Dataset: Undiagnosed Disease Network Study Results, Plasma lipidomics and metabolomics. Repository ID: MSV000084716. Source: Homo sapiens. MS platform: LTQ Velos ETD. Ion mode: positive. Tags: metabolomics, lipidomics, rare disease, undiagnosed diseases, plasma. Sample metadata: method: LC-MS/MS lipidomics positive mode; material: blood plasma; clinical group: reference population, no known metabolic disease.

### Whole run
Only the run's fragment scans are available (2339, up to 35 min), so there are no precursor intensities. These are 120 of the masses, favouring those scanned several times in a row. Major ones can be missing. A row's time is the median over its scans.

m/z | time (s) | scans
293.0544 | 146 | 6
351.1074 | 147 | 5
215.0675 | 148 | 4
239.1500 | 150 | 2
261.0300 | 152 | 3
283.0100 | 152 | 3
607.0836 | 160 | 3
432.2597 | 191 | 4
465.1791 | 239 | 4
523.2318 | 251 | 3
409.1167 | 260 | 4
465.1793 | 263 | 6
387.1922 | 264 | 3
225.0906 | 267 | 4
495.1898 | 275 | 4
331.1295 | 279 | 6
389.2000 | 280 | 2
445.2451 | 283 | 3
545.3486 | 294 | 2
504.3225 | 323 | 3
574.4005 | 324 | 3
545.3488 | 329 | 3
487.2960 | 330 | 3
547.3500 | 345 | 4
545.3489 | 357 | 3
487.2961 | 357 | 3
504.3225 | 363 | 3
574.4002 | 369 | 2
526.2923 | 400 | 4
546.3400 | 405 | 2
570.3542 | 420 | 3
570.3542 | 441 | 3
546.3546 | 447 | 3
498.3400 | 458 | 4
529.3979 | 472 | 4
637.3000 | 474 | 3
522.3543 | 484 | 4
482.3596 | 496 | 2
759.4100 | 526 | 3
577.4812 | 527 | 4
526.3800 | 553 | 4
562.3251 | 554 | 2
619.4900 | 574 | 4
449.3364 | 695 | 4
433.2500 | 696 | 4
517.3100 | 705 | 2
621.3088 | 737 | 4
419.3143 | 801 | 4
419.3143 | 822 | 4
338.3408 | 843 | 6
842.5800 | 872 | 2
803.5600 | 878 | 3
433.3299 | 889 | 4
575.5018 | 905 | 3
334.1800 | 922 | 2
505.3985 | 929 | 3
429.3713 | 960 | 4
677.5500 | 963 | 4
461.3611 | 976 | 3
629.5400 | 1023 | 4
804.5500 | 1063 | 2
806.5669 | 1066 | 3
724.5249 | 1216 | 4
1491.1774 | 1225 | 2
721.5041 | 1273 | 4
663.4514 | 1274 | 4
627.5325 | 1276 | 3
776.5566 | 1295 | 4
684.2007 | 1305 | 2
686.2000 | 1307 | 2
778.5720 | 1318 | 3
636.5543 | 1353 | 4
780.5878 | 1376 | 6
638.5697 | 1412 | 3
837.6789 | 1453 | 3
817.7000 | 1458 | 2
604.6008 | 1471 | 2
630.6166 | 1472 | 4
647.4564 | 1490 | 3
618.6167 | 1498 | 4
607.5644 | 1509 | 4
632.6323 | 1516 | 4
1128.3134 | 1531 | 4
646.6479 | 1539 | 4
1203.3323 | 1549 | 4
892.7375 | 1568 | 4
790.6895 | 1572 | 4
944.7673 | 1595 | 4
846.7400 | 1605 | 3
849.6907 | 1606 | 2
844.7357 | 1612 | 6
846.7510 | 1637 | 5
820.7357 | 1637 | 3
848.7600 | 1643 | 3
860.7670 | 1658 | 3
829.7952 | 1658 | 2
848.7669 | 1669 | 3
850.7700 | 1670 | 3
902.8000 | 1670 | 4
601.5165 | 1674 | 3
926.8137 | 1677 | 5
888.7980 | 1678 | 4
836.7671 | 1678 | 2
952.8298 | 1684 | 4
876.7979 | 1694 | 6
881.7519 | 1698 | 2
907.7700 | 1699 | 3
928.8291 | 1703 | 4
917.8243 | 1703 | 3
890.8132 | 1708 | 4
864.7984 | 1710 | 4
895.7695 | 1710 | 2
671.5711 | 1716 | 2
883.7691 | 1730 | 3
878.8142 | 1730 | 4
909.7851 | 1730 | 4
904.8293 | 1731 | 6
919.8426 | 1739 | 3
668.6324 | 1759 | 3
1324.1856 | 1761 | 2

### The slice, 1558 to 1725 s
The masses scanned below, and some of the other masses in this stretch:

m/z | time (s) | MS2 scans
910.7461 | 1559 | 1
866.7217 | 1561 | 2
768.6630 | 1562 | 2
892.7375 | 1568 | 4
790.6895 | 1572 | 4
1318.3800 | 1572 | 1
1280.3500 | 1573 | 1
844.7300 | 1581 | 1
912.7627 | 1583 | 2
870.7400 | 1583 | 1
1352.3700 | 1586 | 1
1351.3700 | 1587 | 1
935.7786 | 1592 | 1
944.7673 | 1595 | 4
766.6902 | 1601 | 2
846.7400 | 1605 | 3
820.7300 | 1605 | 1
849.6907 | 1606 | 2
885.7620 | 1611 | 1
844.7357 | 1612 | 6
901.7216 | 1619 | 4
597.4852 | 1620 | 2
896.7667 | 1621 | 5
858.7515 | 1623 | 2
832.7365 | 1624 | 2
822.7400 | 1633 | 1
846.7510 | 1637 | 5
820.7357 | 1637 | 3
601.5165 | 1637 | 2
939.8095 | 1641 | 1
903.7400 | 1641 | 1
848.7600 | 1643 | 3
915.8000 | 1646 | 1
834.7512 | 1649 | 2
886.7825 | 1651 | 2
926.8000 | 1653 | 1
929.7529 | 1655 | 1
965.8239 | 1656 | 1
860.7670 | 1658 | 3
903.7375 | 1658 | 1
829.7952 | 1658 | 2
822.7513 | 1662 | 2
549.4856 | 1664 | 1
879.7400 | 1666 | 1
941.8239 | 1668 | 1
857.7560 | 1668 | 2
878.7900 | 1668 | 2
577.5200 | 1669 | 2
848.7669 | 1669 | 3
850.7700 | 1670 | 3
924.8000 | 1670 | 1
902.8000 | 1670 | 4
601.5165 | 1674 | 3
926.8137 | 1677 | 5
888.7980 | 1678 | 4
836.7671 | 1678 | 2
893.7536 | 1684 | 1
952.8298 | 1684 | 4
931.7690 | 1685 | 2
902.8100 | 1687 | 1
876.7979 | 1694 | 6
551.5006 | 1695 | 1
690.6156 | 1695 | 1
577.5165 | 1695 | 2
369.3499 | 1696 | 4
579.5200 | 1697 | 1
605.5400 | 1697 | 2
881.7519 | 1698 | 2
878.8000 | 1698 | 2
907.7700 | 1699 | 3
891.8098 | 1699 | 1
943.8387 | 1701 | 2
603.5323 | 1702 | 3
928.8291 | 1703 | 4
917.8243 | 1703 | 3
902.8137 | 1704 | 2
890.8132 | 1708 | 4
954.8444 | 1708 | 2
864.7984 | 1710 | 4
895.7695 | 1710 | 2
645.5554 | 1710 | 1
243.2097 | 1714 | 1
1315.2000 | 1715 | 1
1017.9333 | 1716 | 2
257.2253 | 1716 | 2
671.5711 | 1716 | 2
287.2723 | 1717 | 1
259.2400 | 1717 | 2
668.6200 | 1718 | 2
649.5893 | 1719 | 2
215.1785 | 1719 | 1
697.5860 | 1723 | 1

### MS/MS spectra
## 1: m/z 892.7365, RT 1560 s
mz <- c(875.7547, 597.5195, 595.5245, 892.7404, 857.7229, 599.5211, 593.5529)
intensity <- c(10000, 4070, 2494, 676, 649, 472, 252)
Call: Ion formula probably C57H98NO6+. This scan alone may not settle the call. Much of the strong signal is not assigned to this ion.

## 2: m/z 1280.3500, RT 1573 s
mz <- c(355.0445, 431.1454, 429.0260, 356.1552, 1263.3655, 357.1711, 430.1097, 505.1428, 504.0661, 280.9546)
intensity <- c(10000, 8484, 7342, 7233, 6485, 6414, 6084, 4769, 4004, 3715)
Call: Reads as siloxane background ion. This scan alone may not settle the call.

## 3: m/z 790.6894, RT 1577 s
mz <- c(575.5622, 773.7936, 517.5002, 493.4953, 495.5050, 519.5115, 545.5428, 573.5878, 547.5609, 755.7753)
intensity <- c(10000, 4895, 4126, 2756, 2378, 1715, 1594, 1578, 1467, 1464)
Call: Ion formula probably C49H92NO6+.

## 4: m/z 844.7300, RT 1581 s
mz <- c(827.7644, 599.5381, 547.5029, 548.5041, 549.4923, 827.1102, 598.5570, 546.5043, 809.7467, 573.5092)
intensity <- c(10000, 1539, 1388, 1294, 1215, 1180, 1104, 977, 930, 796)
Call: Ion formula probably C53H96NO6+. What was isolated is the M+2 isotope of that ion.

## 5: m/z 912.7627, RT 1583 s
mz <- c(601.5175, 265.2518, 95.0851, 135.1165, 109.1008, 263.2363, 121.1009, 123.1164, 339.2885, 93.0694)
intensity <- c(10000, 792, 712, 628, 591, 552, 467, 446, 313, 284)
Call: Ion formula probably C57H102NO7+.
Assigned peaks:
  601.5175 = C39H69O4+
  265.2518 = C18H33O+
  263.2363 = C18H31O+
  135.1165 = C10H15+
  123.1164 = C9H15+
  121.1009 = C9H13+
  109.1008 = C8H13+
  95.0851 = C7H11+

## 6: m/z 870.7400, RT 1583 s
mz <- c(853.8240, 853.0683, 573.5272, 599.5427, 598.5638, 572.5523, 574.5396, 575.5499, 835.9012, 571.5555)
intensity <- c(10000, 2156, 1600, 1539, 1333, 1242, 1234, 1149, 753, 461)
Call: Ion formula probably C55H98NO6+. What was isolated is the M+2 isotope of that ion.

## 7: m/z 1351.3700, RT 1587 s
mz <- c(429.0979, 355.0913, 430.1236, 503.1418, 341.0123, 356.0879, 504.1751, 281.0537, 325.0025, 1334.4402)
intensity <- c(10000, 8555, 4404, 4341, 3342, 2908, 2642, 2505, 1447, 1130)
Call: Reads as siloxane background ion. This scan alone may not settle the call.

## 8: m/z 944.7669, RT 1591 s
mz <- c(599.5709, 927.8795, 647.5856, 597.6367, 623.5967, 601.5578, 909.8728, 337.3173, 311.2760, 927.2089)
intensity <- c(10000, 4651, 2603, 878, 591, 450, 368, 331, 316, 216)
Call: Ion formula probably C61H102NO6+.

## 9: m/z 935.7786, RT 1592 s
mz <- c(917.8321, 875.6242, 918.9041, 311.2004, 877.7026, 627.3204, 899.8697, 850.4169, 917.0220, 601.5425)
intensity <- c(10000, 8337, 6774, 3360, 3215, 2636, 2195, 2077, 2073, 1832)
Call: Ion formula probably C59H103N2O6+. Another ion of the same compound would help confirm this.

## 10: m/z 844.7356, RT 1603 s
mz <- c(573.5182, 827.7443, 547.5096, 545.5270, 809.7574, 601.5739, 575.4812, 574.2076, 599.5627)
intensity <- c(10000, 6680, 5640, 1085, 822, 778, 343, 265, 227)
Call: Ion formula probably C53H98NO6+. This scan alone may not settle the call.

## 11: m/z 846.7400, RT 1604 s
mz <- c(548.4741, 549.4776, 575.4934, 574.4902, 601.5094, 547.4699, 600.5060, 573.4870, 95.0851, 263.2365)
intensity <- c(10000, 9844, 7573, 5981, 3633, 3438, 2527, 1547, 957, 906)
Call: The ion is C53H98NO6+. What was isolated is the M+2 isotope of that ion.

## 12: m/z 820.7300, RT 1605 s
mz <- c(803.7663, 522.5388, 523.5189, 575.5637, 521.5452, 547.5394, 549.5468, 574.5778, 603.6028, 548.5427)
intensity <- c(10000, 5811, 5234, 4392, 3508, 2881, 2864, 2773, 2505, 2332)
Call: Ion formula probably C51H96NO6+. What was isolated is the M+2 isotope of that ion.

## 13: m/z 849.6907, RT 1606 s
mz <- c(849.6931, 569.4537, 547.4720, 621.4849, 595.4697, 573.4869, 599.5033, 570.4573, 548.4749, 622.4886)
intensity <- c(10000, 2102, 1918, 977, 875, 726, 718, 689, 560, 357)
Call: Ion formula probably C53H94NaO6+.
Assigned peaks:
  849.6931 = C53H94NaO6+ precursor
  621.4849 = C39H66NaO4+
  599.5033 = C39H67O4+
  573.4869 = C37H65O4+
  547.4720 = C35H63O4+

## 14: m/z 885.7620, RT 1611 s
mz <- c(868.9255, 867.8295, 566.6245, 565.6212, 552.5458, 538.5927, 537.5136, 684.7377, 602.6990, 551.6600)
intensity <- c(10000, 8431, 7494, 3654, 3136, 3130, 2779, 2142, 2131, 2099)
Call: Ion formula probably C55H101N2O6+. Another ion of the same compound would help confirm this.

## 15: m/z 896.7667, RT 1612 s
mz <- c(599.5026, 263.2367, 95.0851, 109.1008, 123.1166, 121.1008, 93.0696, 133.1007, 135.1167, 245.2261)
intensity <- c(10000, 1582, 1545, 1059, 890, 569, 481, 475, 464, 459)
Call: triacylglycerol; TG 54:6; C57H98O6; [M+NH4]+.
Assigned peaks:
  599.5026 = C39H67O4+
  263.2367 = C18H31O+
  245.2261 = C18H29+
  135.1167 = C10H15+
  133.1007 = C10H13+
  123.1166 = C9H15+
  121.1008 = C9H13+
  109.1008 = C8H13+
  95.0851 = C7H11+
  93.0696 = C7H9+

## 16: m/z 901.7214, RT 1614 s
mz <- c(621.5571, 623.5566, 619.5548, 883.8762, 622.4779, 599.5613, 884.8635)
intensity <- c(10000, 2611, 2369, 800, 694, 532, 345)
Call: Comes out with scan 15, and together they fit one molecule, C57H98O6, as [M+NH4]+ there and [M+Na]+ here. So this ion is probably C57H98NaO6+.
Assigned peaks:
  623.5566 = C37H76NaO5+
  599.5613 = C37H75O5+

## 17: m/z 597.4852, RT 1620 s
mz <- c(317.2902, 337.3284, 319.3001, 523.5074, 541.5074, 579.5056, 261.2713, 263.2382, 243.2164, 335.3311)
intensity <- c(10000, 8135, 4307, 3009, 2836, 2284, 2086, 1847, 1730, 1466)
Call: Ion formula probably C39H65O4+.

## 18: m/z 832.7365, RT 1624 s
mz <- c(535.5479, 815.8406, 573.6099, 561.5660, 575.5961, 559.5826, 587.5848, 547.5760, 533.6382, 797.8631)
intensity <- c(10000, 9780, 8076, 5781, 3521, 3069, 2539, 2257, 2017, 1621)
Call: Ion formula probably C52H98NO6+.

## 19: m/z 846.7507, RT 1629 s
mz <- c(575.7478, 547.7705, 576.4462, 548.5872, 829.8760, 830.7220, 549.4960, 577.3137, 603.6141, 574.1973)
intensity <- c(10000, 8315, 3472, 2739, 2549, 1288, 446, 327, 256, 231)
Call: Ion formula probably C53H100NO6+. Much of the strong signal is not assigned to this ion.

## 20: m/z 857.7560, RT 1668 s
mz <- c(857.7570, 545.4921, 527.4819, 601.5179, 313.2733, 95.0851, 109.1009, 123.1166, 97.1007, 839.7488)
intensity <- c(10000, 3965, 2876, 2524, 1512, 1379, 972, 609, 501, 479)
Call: Likely formula C55H100O6 ([M+H]+, ion C55H101O6+).
Assigned peaks:
  857.7570 = C55H101O6+ precursor
  839.7488 = C55H99O5+
  601.5179 = C39H69O4+
  545.4921 = C36H65O3+
  527.4819 = C36H63O2+
  313.2733 = C19H37O3+
  123.1166 = C9H15+
  109.1009 = C8H13+
  97.1007 = C7H13+
  95.0851 = C7H11+

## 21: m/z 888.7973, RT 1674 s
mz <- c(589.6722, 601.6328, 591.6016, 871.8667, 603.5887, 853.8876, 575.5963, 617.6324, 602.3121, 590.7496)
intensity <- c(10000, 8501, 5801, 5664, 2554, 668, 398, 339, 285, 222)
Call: Ion formula probably C56H106NO6+.

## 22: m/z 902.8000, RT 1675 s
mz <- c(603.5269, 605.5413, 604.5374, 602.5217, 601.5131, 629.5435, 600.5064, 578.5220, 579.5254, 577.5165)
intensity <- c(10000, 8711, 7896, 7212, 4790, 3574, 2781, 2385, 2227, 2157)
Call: Not annotated.

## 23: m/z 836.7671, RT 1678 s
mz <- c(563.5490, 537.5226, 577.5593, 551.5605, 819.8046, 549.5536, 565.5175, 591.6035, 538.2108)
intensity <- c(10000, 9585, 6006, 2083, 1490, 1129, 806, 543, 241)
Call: Ion formula probably C52H102NO6+.

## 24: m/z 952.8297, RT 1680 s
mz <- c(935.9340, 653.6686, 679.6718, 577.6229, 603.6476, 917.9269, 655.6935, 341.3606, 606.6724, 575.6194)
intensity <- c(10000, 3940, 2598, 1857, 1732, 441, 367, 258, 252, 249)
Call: The ion is C61H110NO6+. This scan alone may not settle the call.

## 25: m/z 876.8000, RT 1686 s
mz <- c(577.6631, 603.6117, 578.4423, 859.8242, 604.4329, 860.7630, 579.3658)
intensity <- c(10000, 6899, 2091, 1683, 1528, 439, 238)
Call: The ion is C55H106NO6+. This scan alone may not settle the call.

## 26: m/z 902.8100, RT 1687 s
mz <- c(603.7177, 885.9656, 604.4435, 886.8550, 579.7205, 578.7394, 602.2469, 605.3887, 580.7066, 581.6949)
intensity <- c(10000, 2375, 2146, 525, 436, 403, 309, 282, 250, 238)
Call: Ion formula probably C57H108NO6+. This scan alone may not settle the call.

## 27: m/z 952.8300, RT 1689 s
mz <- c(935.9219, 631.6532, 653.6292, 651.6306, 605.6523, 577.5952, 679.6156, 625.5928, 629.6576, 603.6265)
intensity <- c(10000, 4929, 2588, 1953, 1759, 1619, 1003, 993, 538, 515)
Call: Ion formula probably C61H110NO6+.

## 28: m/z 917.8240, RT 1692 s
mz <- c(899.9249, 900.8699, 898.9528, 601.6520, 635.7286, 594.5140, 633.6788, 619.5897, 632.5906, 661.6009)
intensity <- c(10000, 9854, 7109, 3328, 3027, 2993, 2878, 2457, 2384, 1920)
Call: Ion formula probably C57H109N2O6+. Another ion of the same compound would help confirm this.

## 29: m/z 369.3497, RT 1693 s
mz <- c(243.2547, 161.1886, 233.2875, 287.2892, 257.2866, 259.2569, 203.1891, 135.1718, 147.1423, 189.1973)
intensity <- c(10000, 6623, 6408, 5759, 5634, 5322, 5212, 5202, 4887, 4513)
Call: The ion is C27H45+. This scan alone may not settle the call. Much of the strong signal is not assigned to this ion.

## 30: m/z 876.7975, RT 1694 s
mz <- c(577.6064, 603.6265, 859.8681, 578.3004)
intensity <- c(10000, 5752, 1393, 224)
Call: The ion is C55H106NO6+. This scan alone may not settle the call. Much of the strong signal is not assigned to this ion.

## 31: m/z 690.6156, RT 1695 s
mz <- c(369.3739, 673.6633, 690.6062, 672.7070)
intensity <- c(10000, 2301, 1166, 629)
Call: Ion formula probably C47H80NO2+. This scan alone may not settle the call.

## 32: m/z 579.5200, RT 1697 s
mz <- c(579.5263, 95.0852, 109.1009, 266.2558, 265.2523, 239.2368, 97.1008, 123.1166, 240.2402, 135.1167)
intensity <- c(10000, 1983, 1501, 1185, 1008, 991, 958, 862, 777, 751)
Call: Fragments with one fitting formula: 135.1167 C10H15+, 123.1166 C9H15+, 109.1009 C8H13+, 97.1008 C7H13+, 95.0852 C7H11+.

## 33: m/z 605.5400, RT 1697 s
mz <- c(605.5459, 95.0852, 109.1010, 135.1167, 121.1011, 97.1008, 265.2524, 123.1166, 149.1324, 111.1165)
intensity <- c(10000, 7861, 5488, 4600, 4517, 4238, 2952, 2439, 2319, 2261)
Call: Tentative formulas, best first: C41H69N2O+, score 0.08. Fragments with one fitting formula: 149.1324 C11H17+, 135.1167 C10H15+, 123.1166 C9H15+, 121.1011 C9H13+, 111.1165 C8H15+, 109.1010 C8H13+, 97.1008 C7H13+, 95.0852 C7H11+.

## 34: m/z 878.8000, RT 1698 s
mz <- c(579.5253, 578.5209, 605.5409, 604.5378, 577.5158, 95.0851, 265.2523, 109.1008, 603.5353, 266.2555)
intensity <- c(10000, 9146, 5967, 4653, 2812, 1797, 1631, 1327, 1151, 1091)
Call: Fragments with one fitting formula: 109.1008 C8H13+, 95.0851 C7H11+.

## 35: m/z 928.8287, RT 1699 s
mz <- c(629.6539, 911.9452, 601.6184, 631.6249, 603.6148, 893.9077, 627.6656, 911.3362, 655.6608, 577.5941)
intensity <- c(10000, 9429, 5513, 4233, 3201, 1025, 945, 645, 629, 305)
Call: The ion is C59H110NO6+. This scan alone may not settle the call.

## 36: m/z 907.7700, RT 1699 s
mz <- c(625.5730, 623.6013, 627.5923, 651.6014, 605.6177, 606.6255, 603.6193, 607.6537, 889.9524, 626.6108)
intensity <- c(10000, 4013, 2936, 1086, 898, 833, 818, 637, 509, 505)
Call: Likely formula C57H104O6 ([M+Na]+, ion C57H104NaO6+). Likely class: Glycerolipids. This scan alone may not settle the call.
Assigned peaks:
  651.6014 = C43H80NaO2+
  627.5923 = C39H79O5+
  625.5730 = C39H77O5+

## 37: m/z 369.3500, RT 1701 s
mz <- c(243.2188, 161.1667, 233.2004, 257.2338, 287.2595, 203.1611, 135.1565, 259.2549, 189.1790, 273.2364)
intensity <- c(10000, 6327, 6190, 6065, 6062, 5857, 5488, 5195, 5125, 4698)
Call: Ion formula probably C27H45+. This scan alone may not settle the call. Much of the strong signal is not assigned to this ion.

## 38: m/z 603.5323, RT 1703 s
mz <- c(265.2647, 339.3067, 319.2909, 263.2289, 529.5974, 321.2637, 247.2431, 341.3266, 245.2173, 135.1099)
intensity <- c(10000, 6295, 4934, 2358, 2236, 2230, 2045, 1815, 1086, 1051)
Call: Ion formula probably C39H71O4+.

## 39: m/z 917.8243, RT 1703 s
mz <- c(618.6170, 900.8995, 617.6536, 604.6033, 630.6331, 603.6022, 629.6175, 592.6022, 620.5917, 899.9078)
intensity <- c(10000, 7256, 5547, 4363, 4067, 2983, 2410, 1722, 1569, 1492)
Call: Ion formula probably C57H109N2O6+. Another ion of the same compound would help confirm this.

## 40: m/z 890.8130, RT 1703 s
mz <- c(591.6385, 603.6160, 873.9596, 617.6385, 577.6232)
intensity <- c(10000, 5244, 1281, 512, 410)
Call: Ion formula probably C56H108NO6+. This scan alone may not settle the call.

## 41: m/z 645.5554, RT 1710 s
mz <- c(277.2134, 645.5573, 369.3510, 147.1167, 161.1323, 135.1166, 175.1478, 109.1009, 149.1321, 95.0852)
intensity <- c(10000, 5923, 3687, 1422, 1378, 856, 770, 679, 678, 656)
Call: Tentatively the lipid CE 16:1 (C43H74O2, [M+Na]+).
Assigned peaks:
  645.5573 = C43H74NaO2+ precursor
  369.3510 = C27H45+
  277.2134 = C16H30NaO2+
  175.1478 = C13H19+
  161.1323 = C12H17+
  149.1321 = C11H17+
  147.1167 = C11H15+
  135.1166 = C10H15+
  109.1009 = C8H13+
  95.0852 = C7H11+

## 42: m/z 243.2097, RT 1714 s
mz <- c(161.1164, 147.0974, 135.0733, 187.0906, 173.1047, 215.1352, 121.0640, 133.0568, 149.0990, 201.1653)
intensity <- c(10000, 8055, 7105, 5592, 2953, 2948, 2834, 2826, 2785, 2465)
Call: The ion is C18H27+. This scan alone may not settle the call. Much of the strong signal is not assigned to this ion.

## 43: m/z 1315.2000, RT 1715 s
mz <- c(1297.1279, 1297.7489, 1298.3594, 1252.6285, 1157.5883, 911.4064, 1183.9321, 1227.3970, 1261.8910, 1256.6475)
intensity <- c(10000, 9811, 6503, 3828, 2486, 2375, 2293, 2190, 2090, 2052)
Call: The ion is C90H156NO4+. Another ion of the same compound would help confirm this.

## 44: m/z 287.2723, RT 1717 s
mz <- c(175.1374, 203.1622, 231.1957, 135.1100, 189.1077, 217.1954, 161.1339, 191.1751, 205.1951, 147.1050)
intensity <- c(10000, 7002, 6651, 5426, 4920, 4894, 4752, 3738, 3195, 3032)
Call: The ion is C21H35+. This scan alone may not settle the call. Much of the strong signal is not assigned to this ion.

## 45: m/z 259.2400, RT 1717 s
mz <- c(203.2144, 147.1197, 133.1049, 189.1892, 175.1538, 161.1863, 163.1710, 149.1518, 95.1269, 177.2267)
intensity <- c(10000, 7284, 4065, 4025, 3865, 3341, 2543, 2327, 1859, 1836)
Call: The ion is C19H31+. This scan alone may not settle the call. Much of the strong signal is not assigned to this ion.

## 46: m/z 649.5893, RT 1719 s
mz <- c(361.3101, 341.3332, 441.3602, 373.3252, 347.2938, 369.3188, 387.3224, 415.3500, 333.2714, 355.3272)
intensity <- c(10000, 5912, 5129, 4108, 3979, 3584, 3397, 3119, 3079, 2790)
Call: Ion formula probably C45H77O2+. This scan alone may not settle the call.

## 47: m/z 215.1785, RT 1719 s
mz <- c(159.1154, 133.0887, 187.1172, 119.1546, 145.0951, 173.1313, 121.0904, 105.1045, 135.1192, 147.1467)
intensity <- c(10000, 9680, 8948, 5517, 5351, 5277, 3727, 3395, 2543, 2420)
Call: Ion formula probably C16H23+. The call may need more than this one scan. Much of the strong signal is not assigned to this ion.

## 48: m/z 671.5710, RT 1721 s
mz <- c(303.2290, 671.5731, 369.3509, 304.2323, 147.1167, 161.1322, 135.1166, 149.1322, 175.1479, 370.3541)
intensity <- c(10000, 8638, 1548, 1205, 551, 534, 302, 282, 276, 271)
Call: Tentatively the lipid CE 18:2 (C45H76O2, [M+Na]+).
Assigned peaks:
  671.5731 = C45H76NaO2+ precursor
  369.3509 = C27H45+
  303.2290 = C18H32NaO2+
  161.1322 = C12H17+
  147.1167 = C11H15+

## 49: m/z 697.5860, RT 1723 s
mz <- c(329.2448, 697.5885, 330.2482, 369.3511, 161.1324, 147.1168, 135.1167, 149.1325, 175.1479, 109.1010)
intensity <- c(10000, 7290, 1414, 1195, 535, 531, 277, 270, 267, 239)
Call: Likely formula C47H78O2 ([M+Na]+, ion C47H78NaO2+). Likely class: Steroids and steroid derivatives.
Assigned peaks:
  697.5885 = C47H78NaO2+ precursor
  369.3511 = C27H45+
  329.2448 = C20H34NaO2+
  161.1324 = C12H17+
  147.1168 = C11H15+

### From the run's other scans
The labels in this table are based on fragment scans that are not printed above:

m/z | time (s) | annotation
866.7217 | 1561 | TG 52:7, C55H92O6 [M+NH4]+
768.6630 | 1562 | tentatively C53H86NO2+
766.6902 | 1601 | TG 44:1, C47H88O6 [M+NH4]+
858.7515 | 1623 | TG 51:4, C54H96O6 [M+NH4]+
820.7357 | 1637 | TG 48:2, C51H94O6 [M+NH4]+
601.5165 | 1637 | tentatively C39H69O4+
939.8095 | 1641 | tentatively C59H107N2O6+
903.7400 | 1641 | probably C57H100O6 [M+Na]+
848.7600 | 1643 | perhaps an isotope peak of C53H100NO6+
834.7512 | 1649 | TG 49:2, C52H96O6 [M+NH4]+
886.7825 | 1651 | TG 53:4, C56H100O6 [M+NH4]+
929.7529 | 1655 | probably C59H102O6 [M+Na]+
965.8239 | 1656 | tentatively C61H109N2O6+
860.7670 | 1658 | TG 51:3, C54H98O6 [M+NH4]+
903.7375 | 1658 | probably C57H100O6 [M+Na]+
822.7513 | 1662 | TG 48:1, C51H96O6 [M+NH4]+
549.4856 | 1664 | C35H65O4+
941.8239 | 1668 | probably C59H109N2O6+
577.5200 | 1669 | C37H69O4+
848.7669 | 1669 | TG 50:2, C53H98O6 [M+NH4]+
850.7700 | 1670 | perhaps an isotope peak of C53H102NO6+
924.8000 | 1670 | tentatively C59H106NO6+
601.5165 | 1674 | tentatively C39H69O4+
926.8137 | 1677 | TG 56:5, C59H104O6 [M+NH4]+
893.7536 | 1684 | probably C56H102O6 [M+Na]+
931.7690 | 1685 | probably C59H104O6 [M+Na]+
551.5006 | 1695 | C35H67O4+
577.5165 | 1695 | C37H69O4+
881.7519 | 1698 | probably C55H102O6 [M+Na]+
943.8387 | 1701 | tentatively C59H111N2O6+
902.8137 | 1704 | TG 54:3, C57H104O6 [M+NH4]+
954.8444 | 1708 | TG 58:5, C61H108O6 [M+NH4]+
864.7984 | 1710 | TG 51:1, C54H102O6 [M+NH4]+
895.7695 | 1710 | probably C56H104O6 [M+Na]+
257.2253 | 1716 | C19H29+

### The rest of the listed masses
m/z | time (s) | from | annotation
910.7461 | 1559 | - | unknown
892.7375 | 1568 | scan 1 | tentatively C57H98NO6+ (the spectrum may be mixed)
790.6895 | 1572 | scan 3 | tentatively C49H92NO6+
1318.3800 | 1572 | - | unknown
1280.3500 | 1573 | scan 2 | probably a siloxane background ion
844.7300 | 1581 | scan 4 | perhaps an isotope peak of C53H96NO6+
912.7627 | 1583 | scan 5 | tentatively C57H102NO7+
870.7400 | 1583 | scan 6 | perhaps an isotope peak of C55H98NO6+
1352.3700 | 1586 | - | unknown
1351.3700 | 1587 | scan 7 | probably a siloxane background ion
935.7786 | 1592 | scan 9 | tentatively C59H103N2O6+
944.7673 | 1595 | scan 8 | tentatively C61H102NO6+
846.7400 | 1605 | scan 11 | perhaps an isotope peak of C53H98NO6+
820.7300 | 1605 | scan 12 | perhaps an isotope peak of C51H96NO6+
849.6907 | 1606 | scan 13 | tentatively C53H94NaO6+
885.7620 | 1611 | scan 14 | tentatively C55H101N2O6+
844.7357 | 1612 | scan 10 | tentatively C53H98NO6+
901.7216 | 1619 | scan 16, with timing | probably [M+Na]+ of the molecule that gives 896.7667 (TG 54:6)
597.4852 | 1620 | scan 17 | tentatively C39H65O4+
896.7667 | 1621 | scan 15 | TG 54:6, C57H98O6 [M+NH4]+
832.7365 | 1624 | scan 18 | tentatively C52H98NO6+
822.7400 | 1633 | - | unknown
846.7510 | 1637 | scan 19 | tentatively C53H100NO6+ (the spectrum may be mixed)
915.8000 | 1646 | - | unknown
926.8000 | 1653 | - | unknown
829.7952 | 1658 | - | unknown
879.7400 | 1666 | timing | probably [M+Na]+ of the molecule that gives 857.7560 (C55H100O6)
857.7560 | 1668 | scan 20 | probably C55H100O6 [M+H]+
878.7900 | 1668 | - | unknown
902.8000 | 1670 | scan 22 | unknown
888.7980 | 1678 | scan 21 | tentatively C56H106NO6+
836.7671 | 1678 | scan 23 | tentatively C52H102NO6+
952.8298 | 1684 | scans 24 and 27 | probably C61H110NO6+
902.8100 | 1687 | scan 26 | tentatively C57H108NO6+
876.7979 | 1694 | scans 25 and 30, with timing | probably [M+NH4]+ of the molecule that gives 881.7519 (C55H102O6)
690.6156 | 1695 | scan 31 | tentatively C47H80NO2+
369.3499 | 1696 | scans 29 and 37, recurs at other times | probably C27H45+ (the spectrum may be mixed) (perhaps background, or a peak's tail)
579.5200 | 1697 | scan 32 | unknown
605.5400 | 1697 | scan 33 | unknown
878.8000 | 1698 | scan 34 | unknown
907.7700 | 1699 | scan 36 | probably C57H104O6 [M+Na]+
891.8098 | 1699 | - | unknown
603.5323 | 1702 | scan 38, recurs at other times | tentatively C39H71O4+ (perhaps background, or a peak's tail)
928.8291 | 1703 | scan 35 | probably C59H110NO6+
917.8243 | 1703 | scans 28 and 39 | tentatively C57H109N2O6+
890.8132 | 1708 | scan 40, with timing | probably [M+NH4]+ of the molecule that gives 895.7695 (C56H104O6)
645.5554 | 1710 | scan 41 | tentatively CE 16:1, C43H74O2 [M+Na]+
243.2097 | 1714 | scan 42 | probably C18H27+ (the spectrum may be mixed)
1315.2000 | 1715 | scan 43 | probably C90H156NO4+
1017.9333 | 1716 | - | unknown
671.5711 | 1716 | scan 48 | tentatively CE 18:2, C45H76O2 [M+Na]+
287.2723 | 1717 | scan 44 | probably C21H35+ (the spectrum may be mixed)
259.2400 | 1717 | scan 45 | probably C19H31+ (the spectrum may be mixed)
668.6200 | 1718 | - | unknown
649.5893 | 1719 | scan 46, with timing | probably [M+H]+ of the molecule that gives 671.5711 (tentatively CE 18:2)
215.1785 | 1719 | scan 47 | tentatively C16H23+ (the spectrum may be mixed)
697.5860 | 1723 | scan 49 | probably C47H78O2 [M+Na]+

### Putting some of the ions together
- At 1621 s, 2 masses probably come from one molecule, TG 54:6 (C57H98O6): 896.7667 [M+NH4]+ and 901.7216 [M+Na]+.
- At 1668 s, 2 masses probably come from one molecule, C55H100O6: 857.7560 [M+H]+ and 879.7400 [M+Na]+.
- At 1698 s, 2 masses probably come from one molecule, C55H102O6: 881.7519 [M+Na]+ and 876.7979 [M+NH4]+.
- At 1710 s, 2 masses probably come from one molecule, C56H104O6: 895.7695 [M+Na]+ and 890.8132 [M+NH4]+.
- At 1716 s, 2 masses probably come from one molecule, tentatively CE 18:2 (C45H76O2): 671.5711 [M+Na]+ and 649.5893 [M+H]+.